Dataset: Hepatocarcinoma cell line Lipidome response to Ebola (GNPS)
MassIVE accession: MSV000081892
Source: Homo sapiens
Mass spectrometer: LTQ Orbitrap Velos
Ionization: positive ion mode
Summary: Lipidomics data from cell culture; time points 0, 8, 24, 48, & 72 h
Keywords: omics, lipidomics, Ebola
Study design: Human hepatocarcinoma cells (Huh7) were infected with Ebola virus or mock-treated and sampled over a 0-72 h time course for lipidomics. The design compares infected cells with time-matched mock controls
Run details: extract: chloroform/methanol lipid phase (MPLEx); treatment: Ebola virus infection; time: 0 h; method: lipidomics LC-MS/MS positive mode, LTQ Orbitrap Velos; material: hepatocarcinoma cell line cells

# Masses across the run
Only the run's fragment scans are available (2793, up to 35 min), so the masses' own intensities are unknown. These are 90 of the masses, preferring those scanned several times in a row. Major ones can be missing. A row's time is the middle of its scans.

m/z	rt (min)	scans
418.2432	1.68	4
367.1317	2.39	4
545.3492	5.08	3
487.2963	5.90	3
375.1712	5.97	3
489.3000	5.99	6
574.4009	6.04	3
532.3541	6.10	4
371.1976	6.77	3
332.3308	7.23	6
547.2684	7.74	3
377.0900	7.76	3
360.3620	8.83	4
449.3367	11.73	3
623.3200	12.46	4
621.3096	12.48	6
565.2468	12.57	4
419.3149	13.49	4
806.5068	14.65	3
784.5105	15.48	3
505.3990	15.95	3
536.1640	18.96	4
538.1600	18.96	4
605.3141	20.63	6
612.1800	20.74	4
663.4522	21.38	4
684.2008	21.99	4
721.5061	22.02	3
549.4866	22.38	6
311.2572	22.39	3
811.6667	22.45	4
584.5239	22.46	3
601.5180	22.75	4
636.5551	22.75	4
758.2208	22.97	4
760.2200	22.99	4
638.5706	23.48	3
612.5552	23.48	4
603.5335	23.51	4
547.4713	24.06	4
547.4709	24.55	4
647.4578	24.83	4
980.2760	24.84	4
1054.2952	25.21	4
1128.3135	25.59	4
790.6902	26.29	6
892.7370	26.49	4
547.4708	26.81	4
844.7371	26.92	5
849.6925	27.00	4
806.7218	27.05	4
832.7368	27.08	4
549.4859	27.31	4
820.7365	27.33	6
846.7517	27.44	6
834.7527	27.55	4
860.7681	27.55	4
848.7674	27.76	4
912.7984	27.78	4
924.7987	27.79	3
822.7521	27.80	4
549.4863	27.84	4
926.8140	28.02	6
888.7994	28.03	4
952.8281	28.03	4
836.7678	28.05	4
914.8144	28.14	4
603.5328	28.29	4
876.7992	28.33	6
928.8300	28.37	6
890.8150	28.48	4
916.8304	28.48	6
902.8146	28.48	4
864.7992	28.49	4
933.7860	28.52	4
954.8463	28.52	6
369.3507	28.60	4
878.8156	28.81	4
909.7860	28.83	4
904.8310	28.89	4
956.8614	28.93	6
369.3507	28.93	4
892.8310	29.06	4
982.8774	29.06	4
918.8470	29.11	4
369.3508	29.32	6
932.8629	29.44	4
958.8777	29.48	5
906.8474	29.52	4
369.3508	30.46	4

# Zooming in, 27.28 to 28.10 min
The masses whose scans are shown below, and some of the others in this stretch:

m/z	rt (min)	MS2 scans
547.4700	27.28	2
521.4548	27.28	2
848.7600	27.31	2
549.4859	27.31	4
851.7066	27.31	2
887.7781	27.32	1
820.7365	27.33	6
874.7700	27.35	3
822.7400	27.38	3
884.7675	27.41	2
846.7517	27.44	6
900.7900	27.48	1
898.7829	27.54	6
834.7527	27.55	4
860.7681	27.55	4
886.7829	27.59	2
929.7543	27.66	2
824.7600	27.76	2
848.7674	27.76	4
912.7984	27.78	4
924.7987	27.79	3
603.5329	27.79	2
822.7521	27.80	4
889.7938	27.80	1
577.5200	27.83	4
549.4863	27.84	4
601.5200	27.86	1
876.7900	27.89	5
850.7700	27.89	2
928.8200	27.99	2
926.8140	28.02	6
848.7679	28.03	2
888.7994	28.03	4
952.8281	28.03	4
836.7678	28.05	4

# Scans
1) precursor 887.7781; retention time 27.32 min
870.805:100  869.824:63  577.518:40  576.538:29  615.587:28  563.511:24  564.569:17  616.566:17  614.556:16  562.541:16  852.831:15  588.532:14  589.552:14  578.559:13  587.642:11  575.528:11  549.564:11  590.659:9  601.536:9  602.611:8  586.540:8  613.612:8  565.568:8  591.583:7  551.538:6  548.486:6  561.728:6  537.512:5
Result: Best ion formula, uncertain: C55H103N2O6+. Another ion of the same compound would help confirm this.

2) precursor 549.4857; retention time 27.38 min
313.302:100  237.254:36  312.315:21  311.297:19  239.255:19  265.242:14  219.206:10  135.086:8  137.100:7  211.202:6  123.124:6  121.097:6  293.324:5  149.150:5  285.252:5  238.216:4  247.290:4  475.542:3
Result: Composition C35H65O4+; not identified further. A better scan would help confirm this. Much of the strong signal is not assigned to this ion.

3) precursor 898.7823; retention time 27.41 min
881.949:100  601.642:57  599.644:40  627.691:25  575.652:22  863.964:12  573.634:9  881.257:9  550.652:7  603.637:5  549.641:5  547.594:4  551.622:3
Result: Best ion formula, uncertain: C57H104NO6+.

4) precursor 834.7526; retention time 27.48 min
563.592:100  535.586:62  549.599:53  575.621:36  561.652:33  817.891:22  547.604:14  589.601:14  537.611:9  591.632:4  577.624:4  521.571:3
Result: Composition C52H100NO6+; not identified further. A better scan would help confirm this.

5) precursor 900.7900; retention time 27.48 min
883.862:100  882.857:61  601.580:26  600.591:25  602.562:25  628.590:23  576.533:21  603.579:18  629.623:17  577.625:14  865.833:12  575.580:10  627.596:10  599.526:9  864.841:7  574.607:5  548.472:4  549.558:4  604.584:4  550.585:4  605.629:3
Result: Best ion formula, uncertain: C57H104NO6+. The selected precursor is its M+2 isotope peak.

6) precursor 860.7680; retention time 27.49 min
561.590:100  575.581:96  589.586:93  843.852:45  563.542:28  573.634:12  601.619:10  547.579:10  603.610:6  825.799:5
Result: Best ion formula, uncertain: C54H102NO6+.

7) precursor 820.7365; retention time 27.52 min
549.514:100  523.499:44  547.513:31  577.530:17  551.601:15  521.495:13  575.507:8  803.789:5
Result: Best ion formula, uncertain: C51H98NO6+. Likely class: Glycerolipids.

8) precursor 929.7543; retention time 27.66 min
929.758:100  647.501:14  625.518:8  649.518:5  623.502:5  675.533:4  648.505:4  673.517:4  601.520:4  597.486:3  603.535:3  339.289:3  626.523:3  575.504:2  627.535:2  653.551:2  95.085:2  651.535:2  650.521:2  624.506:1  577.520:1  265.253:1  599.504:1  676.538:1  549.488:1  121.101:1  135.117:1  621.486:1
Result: C59H102NaO6+; most likely C59H102O6 as [M+Na]+. No structure assigned.

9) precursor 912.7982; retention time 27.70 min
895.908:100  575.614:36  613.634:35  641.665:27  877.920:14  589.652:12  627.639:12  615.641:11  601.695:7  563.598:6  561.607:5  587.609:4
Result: Best ion formula, uncertain: C58H106NO6+.

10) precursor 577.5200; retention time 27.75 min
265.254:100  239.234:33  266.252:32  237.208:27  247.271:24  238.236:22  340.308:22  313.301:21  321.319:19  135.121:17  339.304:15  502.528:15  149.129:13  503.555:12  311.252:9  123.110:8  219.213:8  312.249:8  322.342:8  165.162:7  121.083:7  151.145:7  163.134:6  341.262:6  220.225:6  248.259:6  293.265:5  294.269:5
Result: Best ion formula, uncertain: C37H69O4+. A better scan would help confirm this.

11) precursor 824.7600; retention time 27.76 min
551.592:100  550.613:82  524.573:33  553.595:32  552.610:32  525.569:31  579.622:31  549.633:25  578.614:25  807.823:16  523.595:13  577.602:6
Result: Best ion formula, uncertain: C51H100NO6+. The selected precursor is its M+2 isotope peak.

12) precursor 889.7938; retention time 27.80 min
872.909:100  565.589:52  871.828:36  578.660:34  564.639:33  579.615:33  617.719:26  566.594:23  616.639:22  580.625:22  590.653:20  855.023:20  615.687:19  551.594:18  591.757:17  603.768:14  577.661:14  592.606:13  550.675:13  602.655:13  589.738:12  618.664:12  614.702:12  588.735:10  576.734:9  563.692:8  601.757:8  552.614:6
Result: Best ion formula, uncertain: C55H105N2O6+. Another ion of the same compound would help confirm this.

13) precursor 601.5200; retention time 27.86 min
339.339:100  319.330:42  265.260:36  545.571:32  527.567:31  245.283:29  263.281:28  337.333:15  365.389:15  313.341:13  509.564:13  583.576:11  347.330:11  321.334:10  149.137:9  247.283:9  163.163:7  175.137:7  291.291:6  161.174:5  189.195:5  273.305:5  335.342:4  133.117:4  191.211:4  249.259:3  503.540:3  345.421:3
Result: Best ion formula, uncertain: C39H69O4+. A better scan would help confirm this. Much of the strong signal is not assigned to this ion.

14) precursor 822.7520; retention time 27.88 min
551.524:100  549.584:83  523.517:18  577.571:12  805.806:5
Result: Best ion formula, uncertain: C51H100NO6+. A better scan would help confirm this.

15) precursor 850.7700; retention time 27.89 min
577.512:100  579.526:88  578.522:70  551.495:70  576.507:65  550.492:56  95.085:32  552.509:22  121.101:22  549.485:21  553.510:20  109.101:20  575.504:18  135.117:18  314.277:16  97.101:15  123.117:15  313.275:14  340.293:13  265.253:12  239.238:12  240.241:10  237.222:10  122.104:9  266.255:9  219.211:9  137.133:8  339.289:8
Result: Small ions: 135.117 C10H15+, 121.101 C9H13+, 109.101 C8H13+, 97.101 C7H13+, 95.085 C7H11+. Formula: undetermined. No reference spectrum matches.

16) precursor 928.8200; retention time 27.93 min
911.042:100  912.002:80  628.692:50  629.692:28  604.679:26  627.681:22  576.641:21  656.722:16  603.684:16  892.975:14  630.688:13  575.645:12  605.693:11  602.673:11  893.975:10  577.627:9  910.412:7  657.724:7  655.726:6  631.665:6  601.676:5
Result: Best ion formula, uncertain: C59H108NO6+. The selected precursor is its M+2 isotope peak.

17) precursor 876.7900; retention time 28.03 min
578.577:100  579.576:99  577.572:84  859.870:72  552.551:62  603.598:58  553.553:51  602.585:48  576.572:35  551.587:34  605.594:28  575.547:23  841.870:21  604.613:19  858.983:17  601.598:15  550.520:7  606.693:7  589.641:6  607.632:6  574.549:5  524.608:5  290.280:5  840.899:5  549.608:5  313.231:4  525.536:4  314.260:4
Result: Best ion formula, uncertain: C55H104NO6+. The selected precursor is its M+2 isotope peak.

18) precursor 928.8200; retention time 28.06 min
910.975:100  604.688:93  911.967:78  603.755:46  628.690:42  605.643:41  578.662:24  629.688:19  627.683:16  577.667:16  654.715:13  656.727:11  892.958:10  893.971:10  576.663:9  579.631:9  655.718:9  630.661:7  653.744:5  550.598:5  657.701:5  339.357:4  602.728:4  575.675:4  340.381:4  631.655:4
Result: Best ion formula, uncertain: C59H108NO6+. The selected precursor is its M+2 isotope peak.

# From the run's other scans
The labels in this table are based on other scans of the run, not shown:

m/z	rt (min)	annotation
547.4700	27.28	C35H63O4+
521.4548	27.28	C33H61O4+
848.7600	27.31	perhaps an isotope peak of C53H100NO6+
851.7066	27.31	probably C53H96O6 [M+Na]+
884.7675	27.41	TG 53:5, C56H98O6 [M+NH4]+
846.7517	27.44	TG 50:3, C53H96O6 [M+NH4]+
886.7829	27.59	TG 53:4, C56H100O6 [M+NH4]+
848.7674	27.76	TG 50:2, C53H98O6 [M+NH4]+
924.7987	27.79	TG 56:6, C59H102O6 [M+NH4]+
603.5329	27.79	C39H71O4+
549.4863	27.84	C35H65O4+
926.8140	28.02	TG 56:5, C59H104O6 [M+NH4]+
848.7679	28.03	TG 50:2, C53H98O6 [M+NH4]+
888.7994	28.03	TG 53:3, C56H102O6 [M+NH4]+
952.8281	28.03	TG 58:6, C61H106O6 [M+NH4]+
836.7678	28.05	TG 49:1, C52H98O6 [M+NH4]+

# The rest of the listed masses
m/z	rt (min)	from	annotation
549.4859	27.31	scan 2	probably C35H65O4+ (the spectrum may be mixed)
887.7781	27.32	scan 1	tentatively C55H103N2O6+
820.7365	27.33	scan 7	tentatively C51H98NO6+
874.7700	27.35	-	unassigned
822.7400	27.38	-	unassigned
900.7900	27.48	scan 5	perhaps an isotope peak of C57H104NO6+
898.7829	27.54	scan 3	tentatively C57H104NO6+
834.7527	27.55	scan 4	probably C52H100NO6+
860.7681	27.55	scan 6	tentatively C54H102NO6+
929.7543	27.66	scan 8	probably C59H102O6 [M+Na]+
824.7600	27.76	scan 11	perhaps an isotope peak of C51H100NO6+
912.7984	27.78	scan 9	tentatively C58H106NO6+
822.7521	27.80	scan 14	tentatively C51H100NO6+
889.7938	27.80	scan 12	tentatively C55H105N2O6+
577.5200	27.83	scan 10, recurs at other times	tentatively C37H69O4+ (perhaps background, or a peak's tail)
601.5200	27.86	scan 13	tentatively C39H69O4+ (the spectrum may be mixed)
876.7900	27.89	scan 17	perhaps an isotope peak of C55H104NO6+
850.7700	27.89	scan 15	unassigned
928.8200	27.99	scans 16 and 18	perhaps an isotope peak of C59H108NO6+